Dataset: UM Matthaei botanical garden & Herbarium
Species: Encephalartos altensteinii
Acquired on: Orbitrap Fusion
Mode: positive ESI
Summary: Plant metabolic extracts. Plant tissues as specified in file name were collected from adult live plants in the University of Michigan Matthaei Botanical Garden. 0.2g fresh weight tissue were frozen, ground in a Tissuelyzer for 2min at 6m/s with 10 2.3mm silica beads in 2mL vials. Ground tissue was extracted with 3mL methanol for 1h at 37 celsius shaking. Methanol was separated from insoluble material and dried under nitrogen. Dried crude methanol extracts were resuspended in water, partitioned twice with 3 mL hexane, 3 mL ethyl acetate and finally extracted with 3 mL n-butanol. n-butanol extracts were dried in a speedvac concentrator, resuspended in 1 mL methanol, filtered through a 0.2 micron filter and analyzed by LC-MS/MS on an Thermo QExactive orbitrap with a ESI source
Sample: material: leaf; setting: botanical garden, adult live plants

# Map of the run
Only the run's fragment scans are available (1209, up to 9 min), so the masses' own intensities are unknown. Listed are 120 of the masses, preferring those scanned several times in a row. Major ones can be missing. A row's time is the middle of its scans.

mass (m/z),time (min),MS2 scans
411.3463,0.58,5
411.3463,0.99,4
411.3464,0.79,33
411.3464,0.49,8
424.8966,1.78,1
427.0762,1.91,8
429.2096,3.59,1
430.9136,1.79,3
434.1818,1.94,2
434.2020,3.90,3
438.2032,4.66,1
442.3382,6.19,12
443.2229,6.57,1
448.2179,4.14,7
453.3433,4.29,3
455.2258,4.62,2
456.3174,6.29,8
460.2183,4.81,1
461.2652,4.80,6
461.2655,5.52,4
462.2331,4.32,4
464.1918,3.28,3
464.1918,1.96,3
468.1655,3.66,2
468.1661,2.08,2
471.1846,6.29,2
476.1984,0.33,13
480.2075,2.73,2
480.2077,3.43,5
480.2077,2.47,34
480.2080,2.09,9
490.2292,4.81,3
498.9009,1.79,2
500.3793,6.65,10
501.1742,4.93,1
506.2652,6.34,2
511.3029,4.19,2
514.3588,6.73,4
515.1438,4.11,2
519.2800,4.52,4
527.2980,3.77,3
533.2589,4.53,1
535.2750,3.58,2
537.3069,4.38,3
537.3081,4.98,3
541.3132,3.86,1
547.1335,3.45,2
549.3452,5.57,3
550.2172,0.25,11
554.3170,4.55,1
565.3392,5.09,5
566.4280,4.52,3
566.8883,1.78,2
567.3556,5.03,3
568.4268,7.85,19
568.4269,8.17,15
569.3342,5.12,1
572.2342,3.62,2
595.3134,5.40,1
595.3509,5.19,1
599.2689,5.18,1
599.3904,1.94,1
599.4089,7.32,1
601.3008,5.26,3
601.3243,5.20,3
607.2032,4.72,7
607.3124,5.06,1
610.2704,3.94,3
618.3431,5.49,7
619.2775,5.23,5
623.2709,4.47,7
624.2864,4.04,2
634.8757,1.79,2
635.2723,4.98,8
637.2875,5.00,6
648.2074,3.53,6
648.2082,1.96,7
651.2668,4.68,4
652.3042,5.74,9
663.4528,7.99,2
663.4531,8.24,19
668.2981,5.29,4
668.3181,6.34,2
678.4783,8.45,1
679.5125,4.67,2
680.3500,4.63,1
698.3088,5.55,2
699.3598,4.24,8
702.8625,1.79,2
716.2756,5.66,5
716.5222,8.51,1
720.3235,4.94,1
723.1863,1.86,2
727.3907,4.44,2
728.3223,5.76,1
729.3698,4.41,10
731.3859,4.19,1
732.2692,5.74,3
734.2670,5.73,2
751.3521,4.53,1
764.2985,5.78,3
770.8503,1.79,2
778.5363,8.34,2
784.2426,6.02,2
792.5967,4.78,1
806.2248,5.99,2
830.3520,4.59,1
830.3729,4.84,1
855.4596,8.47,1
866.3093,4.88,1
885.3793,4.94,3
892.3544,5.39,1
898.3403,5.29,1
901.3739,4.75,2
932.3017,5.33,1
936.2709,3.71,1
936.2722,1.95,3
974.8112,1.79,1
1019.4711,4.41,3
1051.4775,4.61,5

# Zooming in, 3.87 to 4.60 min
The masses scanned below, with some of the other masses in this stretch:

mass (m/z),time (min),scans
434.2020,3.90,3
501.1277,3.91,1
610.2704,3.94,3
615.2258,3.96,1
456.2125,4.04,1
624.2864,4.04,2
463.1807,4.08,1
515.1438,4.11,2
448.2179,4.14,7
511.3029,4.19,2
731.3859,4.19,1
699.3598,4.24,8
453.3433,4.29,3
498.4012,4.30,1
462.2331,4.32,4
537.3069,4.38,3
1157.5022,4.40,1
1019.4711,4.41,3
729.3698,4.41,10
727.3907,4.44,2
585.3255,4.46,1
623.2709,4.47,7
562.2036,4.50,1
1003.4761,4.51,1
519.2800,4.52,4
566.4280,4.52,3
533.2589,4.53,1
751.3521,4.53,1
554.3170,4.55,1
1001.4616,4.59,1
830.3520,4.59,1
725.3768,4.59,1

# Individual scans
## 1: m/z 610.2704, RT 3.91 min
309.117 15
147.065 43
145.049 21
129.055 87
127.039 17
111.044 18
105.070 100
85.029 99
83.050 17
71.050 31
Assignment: Ion C26H44NO15+, likely [M+NH4]+ of C26H40O15; structure open. Likely class: Organooxygen compounds.
Peak assignments: 309.117 C12H21O9+; 147.065 C6H11O4+; 145.049 C6H9O4+; 129.055 C6H9O3+; 127.039 C6H7O3+; 111.044 C6H7O2+; 105.070 C8H9+; 85.029 C4H5O2+; 83.050 C5H7O+; 71.050 C4H7O+

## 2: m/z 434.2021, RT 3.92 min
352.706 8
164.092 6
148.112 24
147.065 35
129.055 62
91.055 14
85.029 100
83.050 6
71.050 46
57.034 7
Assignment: Ion formula C19H32NO10+; adduct and structure open.
Peak assignments: 164.092 C6H14NO4+; 147.065 C6H11O4+; 129.055 C6H9O3+; 91.055 C7H7+; 85.029 C4H5O2+; 83.050 C5H7O+; 71.050 C4H7O+; 57.034 C3H5O+

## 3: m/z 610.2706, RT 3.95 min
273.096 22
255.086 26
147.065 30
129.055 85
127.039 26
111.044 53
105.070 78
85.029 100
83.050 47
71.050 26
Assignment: Ion C26H44NO15+, likely [M+NH4]+ of C26H40O15; structure open.
Peak assignments: 273.096 C12H17O7+; 255.086 C12H15O6+; 147.065 C6H11O4+; 129.055 C6H9O3+; 127.039 C6H7O3+; 111.044 C6H7O2+; 105.070 C8H9+; 85.029 C4H5O2+; 83.050 C5H7O+; 71.050 C4H7O+

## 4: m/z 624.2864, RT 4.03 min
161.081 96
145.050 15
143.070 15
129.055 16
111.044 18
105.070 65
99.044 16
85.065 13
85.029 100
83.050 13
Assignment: Ion C27H46NO15+, likely [M+NH4]+ of C27H42O15; structure open. Likely class: Organooxygen compounds.
Peak assignments: 161.081 C7H13O4+; 145.050 C6H9O4+; 143.070 C7H11O3+; 129.055 C6H9O3+; 111.044 C6H7O2+; 105.070 C8H9+; 99.044 C5H7O2+; 85.065 C5H9O+; 85.029 C4H5O2+; 83.050 C5H7O+

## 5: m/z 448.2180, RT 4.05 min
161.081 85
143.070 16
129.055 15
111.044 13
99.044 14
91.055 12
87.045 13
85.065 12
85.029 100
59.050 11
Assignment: Ion C20H34NO10+, likely [M+NH4]+ of C20H30O10; structure open. Likely class: Organooxygen compounds.
Peak assignments: 161.081 C7H13O4+; 143.070 C7H11O3+; 129.055 C6H9O3+; 111.044 C6H7O2+; 99.044 C5H7O2+; 91.055 C7H7+; 87.045 C4H7O2+; 85.065 C5H9O+; 85.029 C4H5O2+; 59.050 C3H7O+

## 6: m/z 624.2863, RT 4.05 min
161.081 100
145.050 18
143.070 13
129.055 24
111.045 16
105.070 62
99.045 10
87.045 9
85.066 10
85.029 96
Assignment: Ion C27H46NO15+, likely [M+NH4]+ of C27H42O15; structure open.
Peak assignments: 161.081 C7H13O4+; 145.050 C6H9O4+; 143.070 C7H11O3+; 129.055 C6H9O3+; 111.045 C6H7O2+; 105.070 C8H9+; 99.045 C5H7O2+; 87.045 C4H7O2+; 85.066 C5H9O+; 85.029 C4H5O2+

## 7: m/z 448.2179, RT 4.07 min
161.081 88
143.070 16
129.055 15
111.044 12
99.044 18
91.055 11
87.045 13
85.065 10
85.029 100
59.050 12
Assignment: Ion C20H34NO10+, likely [M+NH4]+ of C20H30O10; structure open. Likely class: Organooxygen compounds.
Peak assignments: 161.081 C7H13O4+; 143.070 C7H11O3+; 129.055 C6H9O3+; 111.044 C6H7O2+; 99.044 C5H7O2+; 91.055 C7H7+; 87.045 C4H7O2+; 85.065 C5H9O+; 85.029 C4H5O2+; 59.050 C3H7O+

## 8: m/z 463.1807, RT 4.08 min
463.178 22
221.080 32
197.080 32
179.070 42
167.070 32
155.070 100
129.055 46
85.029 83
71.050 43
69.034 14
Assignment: Ion C20H31O12+, likely [M+H]+ of C20H30O12; structure open.
Peak assignments: 463.178 precursor; 221.080 C12H13O4+; 197.080 C10H13O4+; 179.070 C10H11O3+; 167.070 C9H11O3+; 155.070 C8H11O3+; 129.055 C6H9O3+; 85.029 C4H5O2+; 71.050 C4H7O+; 69.034 C4H5O+
Ranked candidates for C20H30O12 [M+H]+: 0.13 COc1cc(OC)cc(OC2OC(COC3OC(C)C(O)C(O)C3O)C(O)C(O)C2O)c1 (in silico); 0.87 not listed

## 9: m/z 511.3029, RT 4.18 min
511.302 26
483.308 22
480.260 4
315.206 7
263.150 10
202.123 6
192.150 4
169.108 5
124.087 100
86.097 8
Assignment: Ion C27H39N6O4+, likely [M+H]+ of C27H38N6O4; structure open.
Peak assignments: 511.302 precursor; 483.308 C26H39N6O3+ (loss of CO); 480.260 C26H34N5O4+ (loss of CH5N); 315.206 C19H27N2O2+; 263.150 C13H19N4O2+; 202.123 C13H16NO+; 192.150 C11H18N3+; 169.108 C7H13N4O+; 124.087 C6H10N3+; 86.097 C5H12N+

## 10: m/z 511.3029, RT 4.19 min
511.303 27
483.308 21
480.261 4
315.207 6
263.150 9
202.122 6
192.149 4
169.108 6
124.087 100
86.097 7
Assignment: Ion C27H39N6O4+, likely [M+H]+ of C27H38N6O4; structure open.
Peak assignments: 511.303 precursor; 483.308 C26H39N6O3+ (loss of CO); 315.207 C19H27N2O2+; 263.150 C13H19N4O2+; 202.122 C13H16NO+; 169.108 C7H13N4O+; 124.087 C6H10N3+; 86.097 C5H12N+

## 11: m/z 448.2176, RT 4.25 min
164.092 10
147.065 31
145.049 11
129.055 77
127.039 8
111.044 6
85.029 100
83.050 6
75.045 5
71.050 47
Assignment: [M+NH4]+ of C20H30O10; a weak lead is CC1OC(OC2C(O)C(CO)OC(OCCc3ccccc3)C2O)C(O)C(O)C1O or something close to it.
Peak assignments: 164.092 C6H14NO4+; 147.065 C6H11O4+; 145.049 C6H9O4+; 129.055 C6H9O3+; 127.039 C6H7O3+; 111.044 C6H7O2+; 85.029 C4H5O2+; 83.050 C5H7O+; 75.045 C3H7O2+; 71.050 C4H7O+

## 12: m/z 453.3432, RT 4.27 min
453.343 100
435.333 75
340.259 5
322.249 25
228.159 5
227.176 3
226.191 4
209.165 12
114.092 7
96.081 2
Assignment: Ion formula C24H45N4O4+; adduct and structure open.
Peak assignments: 453.343 precursor; 435.333 C24H43N4O3+ (loss of H2O); 340.259 C18H34N3O3+; 322.249 C18H32N3O2+; 228.159 C12H22NO3+; 226.191 C12H24N3O+; 209.165 C12H21N2O+; 114.092 C6H12NO+

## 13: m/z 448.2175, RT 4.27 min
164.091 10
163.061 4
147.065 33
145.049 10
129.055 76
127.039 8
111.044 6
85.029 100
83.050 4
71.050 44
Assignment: [M+NH4]+ of C20H30O10; a weak lead is CC1OC(OC2C(O)C(CO)OC(OCCc3ccccc3)C2O)C(O)C(O)C1O or something close to it. Likely class: Organooxygen compounds.
Peak assignments: 164.091 C6H14NO4+; 163.061 C6H11O5+; 147.065 C6H11O4+; 145.049 C6H9O4+; 129.055 C6H9O3+; 127.039 C6H7O3+; 111.044 C6H7O2+; 85.029 C4H5O2+; 83.050 C5H7O+; 71.050 C4H7O+

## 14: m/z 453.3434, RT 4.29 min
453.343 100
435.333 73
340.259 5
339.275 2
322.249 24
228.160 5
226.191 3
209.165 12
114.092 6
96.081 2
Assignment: Ion formula C24H45N4O4+; adduct and structure open. Likely class: Lactams.
Peak assignments: 453.343 precursor; 435.333 C24H43N4O3+ (loss of H2O); 340.259 C18H34N3O3+; 322.249 C18H32N3O2+; 228.160 C12H22NO3+; 226.191 C12H24N3O+; 209.165 C12H21N2O+; 114.092 C6H12NO+

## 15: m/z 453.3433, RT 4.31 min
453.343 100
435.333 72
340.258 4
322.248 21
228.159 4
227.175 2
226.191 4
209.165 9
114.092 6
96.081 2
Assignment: Ion formula C24H45N4O4+; adduct and structure open. Likely class: Lactams.
Peak assignments: 453.343 precursor; 435.333 C24H43N4O3+ (loss of H2O); 340.258 C18H34N3O3+; 322.248 C18H32N3O2+; 228.159 C12H22NO3+; 226.191 C12H24N3O+; 209.165 C12H21N2O+; 114.092 C6H12NO+

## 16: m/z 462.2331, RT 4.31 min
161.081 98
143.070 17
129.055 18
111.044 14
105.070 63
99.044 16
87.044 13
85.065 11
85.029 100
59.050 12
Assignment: Ion C21H36NO10+, likely [M+NH4]+ of C21H32O10; structure open.
Peak assignments: 161.081 C7H13O4+; 143.070 C7H11O3+; 129.055 C6H9O3+; 111.044 C6H7O2+; 105.070 C8H9+; 99.044 C5H7O2+; 87.044 C4H7O2+; 85.065 C5H9O+; 85.029 C4H5O2+; 59.050 C3H7O+
Ranked candidates for C21H32O10 [M+NH4]+: 0.09 COC1C(O)C(C)OC(OC2C(OCCc3ccccc3)OC(CO)C(O)C2O)C1O (in silico); 0.08 COC1C(O)C(C)OC(OCC2OC(OCCc3ccccc3)C(O)C(O)C2O)C1O (in silico); 0.83 not listed

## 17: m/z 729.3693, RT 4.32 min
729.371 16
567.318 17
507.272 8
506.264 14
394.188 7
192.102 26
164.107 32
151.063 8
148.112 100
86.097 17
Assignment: Ion C37H53N4O11+, likely [M+H]+ of C37H52N4O11; structure open.
Peak assignments: 729.371 precursor; 567.318 C31H43N4O6+; 506.264 C29H36N3O5+; 394.188 C20H28NO7+; 192.102 C11H14NO2+; 164.107 C10H14NO+; 148.112 C10H14N+; 86.097 C5H12N+

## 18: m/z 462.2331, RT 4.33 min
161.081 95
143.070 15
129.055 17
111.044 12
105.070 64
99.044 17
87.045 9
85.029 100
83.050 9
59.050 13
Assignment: Ion C21H36NO10+, likely [M+NH4]+ of C21H32O10; structure open.
Peak assignments: 161.081 C7H13O4+; 143.070 C7H11O3+; 129.055 C6H9O3+; 111.044 C6H7O2+; 105.070 C8H9+; 99.044 C5H7O2+; 87.045 C4H7O2+; 85.029 C4H5O2+; 83.050 C5H7O+; 59.050 C3H7O+
Ranked candidates for C21H32O10 [M+NH4]+: 0.09 COC1C(O)C(C)OC(OC2C(OCCc3ccccc3)OC(CO)C(O)C2O)C1O (in silico); 0.08 COC1C(O)C(C)OC(OCC2OC(OCCc3ccccc3)C(O)C(O)C2O)C1O (in silico); 0.83 not listed

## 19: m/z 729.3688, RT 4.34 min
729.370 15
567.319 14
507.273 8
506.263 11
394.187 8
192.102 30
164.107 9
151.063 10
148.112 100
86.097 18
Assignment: Ion C37H53N4O11+, likely [M+H]+ of C37H52N4O11; structure open.
Peak assignments: 729.370 precursor; 567.319 C31H43N4O6+; 394.187 C20H28NO7+; 192.102 C11H14NO2+; 164.107 C10H14NO+; 151.063 C8H9NO2+•; 148.112 C10H14N+; 86.097 C5H12N+

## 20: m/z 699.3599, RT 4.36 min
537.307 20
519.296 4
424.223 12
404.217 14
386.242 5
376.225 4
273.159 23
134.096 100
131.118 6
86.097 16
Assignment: Ion C36H51N4O10+, likely [M+H]+ of C36H50N4O10; structure open.
Peak assignments: 537.307 C30H41N4O5+; 424.223 C24H30N3O4+; 404.217 C21H30N3O5+; 386.242 C22H32N3O3+; 273.159 C16H21N2O2+; 134.096 C9H12N+; 131.118 C6H15N2O+; 86.097 C5H12N+

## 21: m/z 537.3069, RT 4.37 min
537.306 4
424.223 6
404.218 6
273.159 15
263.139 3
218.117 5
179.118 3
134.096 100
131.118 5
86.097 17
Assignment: Ion C30H41N4O5+, likely [M+H]+ of C30H40N4O5; structure open.
Peak assignments: 537.306 precursor; 424.223 C24H30N3O4+; 404.218 C21H30N3O5+; 273.159 C16H21N2O2+; 218.117 C13H16NO2+; 134.096 C9H12N+; 131.118 C6H15N2O+; 86.097 C5H12N+

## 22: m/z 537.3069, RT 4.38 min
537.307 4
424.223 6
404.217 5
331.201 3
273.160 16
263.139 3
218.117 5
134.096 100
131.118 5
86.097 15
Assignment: Ion C30H41N4O5+, likely [M+H]+ of C30H40N4O5; structure open.
Peak assignments: 537.307 precursor; 424.223 C24H30N3O4+; 404.217 C21H30N3O5+; 273.160 C16H21N2O2+; 218.117 C13H16NO2+; 134.096 C9H12N+; 131.118 C6H15N2O+; 86.097 C5H12N+

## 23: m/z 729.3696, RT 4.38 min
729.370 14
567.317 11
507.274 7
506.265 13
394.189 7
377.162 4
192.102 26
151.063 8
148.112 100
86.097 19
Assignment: Ion C37H53N4O11+, likely [M+H]+ of C37H52N4O11; structure open.
Peak assignments: 729.370 precursor; 507.274 C31H39O6+; 506.265 C29H36N3O5+; 192.102 C11H14NO2+; 148.112 C10H14N+; 86.097 C5H12N+

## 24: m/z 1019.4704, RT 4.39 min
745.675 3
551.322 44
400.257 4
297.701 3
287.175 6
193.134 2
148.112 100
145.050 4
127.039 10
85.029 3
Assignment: Low-mass fragments fit 148.112 C10H14N+, 127.039 C6H7O3+.

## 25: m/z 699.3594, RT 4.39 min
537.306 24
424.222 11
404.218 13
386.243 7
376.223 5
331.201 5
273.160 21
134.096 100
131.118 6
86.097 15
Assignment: Ion C36H51N4O10+, likely [M+H]+ of C36H50N4O10; structure open.
Peak assignments: 424.222 C24H30N3O4+; 404.218 C21H30N3O5+; 386.243 C22H32N3O3+; 376.223 C20H30N3O4+; 331.201 C19H27N2O3+; 273.160 C16H21N2O2+; 134.096 C9H12N+; 131.118 C6H15N2O+; 86.097 C5H12N+

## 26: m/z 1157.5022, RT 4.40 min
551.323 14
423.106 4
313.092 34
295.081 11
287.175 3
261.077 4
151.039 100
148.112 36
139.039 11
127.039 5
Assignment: Ion formula probably C53H82NaO26+. Another ion of the same compound would help confirm this.
Peak assignments: 313.092 C14H17O8+; 295.081 C14H15O7+; 151.039 C8H7O3+; 139.039 C7H7O3+; 127.039 C6H7O3+

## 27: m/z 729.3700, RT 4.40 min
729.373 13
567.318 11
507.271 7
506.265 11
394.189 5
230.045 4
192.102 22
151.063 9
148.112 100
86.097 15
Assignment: Ion C37H53N4O11+, likely [M+H]+ of C37H52N4O11; structure open.
Peak assignments: 729.373 precursor; 567.318 C31H43N4O6+; 507.271 C26H39N2O8+; 506.265 C29H36N3O5+; 230.045 C12H8NO4+; 192.102 C11H14NO2+; 148.112 C10H14N+; 86.097 C5H12N+

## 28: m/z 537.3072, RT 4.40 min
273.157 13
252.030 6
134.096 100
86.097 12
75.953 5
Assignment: Ion formula probably C30H41N4O5+.
Peak assignments: 134.096 C9H12N+; 86.097 C5H12N+

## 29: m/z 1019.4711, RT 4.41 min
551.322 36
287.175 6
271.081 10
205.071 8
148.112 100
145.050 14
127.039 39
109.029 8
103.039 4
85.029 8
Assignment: Low-mass fragments fit 148.112 C10H14N+, 109.029 C6H5O2+, 85.029 C4H5O2+.

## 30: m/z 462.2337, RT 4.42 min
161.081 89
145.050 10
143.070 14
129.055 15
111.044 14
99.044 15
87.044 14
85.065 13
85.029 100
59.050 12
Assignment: Level 3: related to the [M+NH4]+ ion of 2-Phenylethyl D-rutinoside, CC1OC(OCC2OC(OCCc3ccccc3)C(O)C(O)C2O)C(O)C(O)C1O, with +CH2 (+14.0157 Da). That gives C21H32O10 ([M+NH4]+). The formula is firmer than the structure.
Peak assignments: 161.081 C7H13O4+; 145.050 C6H9O4+; 143.070 C7H11O3+; 129.055 C6H9O3+; 111.044 C6H7O2+; 99.044 C5H7O2+; 87.044 C4H7O2+; 85.065 C5H9O+; 85.029 C4H5O2+; 59.050 C3H7O+

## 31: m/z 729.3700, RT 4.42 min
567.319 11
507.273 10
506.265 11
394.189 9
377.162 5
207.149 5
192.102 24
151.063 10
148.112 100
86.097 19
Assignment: Ion C37H53N4O11+, likely [M+H]+ of C37H52N4O11; structure open. Likely class: Carboxylic acids and derivatives.
Peak assignments: 567.319 C31H43N4O6+; 506.265 C29H36N3O5+; 377.162 C21H21N4O3+; 207.149 C12H19N2O+; 192.102 C11H14NO2+; 151.063 C8H9NO2+•; 148.112 C10H14N+; 86.097 C5H12N+

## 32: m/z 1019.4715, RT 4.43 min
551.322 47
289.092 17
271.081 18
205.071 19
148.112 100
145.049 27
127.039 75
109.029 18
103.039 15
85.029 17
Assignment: Low-mass fragments fit 148.112 C10H14N+, 127.039 C6H7O3+, 109.029 C6H5O2+, 103.039 C4H7O3+, 85.029 C4H5O2+.

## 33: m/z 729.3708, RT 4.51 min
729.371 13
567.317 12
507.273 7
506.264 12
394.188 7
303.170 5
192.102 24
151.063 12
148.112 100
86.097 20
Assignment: Ion C37H53N4O11+, likely [M+H]+ of C37H52N4O11; structure open. Likely class: Carboxylic acids and derivatives.
Peak assignments: 729.371 precursor; 506.264 C29H36N3O5+; 394.188 C20H28NO7+; 303.170 C17H23N2O3+; 192.102 C11H14NO2+; 151.063 C8H9NO2+•; 148.112 C10H14N+; 86.097 C5H12N+

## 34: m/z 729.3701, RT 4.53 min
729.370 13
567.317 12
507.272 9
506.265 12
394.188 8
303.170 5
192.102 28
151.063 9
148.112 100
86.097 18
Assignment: Ion C37H53N4O11+, likely [M+H]+ of C37H52N4O11; structure open. Likely class: Carboxylic acids and derivatives.
Peak assignments: 729.370 precursor; 507.272 C26H39N2O8+; 506.265 C29H36N3O5+; 394.188 C20H28NO7+; 303.170 C17H23N2O3+; 192.102 C11H14NO2+; 148.112 C10H14N+; 86.097 C5H12N+

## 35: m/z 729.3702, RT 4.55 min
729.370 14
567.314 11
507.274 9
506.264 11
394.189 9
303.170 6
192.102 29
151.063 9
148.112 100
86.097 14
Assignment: Ion C37H53N4O11+, likely [M+H]+ of C37H52N4O11; structure open.
Peak assignments: 729.370 precursor; 567.314 C30H47O10+; 507.274 C31H39O6+; 506.264 C29H36N3O5+; 303.170 C17H23N2O3+; 192.102 C11H14NO2+; 148.112 C10H14N+; 86.097 C5H12N+

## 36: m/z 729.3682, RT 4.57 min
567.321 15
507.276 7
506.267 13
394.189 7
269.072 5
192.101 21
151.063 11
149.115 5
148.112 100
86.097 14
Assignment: Ion C37H53N4O11+, likely [M+H]+ of C37H52N4O11; structure open.
Peak assignments: 507.276 C31H39O6+; 192.101 C11H14NO2+; 151.063 C8H9NO2+•; 148.112 C10H14N+; 86.097 C5H12N+

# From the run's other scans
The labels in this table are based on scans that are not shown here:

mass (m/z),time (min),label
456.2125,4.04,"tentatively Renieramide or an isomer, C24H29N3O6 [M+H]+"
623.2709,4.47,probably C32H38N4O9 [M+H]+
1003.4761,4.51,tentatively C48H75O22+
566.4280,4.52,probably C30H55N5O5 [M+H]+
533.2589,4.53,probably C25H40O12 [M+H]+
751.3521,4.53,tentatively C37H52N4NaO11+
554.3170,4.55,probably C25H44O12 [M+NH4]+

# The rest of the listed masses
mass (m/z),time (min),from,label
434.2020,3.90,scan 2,C19H32NO10+
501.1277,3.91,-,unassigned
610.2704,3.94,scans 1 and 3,probably C26H40O15 [M+NH4]+
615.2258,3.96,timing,probably [M+Na]+ of the molecule that gives 610.2704 (C26H40O15)
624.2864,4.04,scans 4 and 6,probably C27H42O15 [M+NH4]+
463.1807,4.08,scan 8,probably C20H30O12 [M+H]+
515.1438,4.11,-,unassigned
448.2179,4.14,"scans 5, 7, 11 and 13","tentatively CC1OC(OC2C(O)C(CO)OC(OCCc3ccccc3)C2O)C(O)C(O)C1O or an isomer, C20H30O10 [M+NH4]+"
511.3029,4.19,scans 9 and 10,probably C27H38N6O4 [M+H]+
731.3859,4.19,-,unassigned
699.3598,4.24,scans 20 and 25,probably C36H50N4O10 [M+H]+
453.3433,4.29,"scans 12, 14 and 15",C24H45N4O4+
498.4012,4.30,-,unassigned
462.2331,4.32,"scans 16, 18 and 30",probably C21H32O10 [M+NH4]+
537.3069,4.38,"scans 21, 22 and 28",probably C30H40N4O5 [M+H]+
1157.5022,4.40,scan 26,tentatively C53H82NaO26+
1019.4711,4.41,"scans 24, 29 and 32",unassigned
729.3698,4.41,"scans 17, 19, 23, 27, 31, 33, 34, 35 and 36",probably C37H52N4O11 [M+H]+
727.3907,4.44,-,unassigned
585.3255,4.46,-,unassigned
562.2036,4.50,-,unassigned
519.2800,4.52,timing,probably [M+H-H2O]+ of the molecule that gives 554.3170 (C25H44O12)
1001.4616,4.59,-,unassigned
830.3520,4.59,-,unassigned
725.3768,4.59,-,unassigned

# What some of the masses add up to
- At 3.94 min, 2 masses probably come from one molecule, C26H40O15: 610.2704 [M+NH4]+ and 615.2258 [M+Na]+.
- At 4.55 min, 2 masses probably come from one molecule, C25H44O12: 554.3170 [M+NH4]+ and 519.2800 [M+H-H2O]+.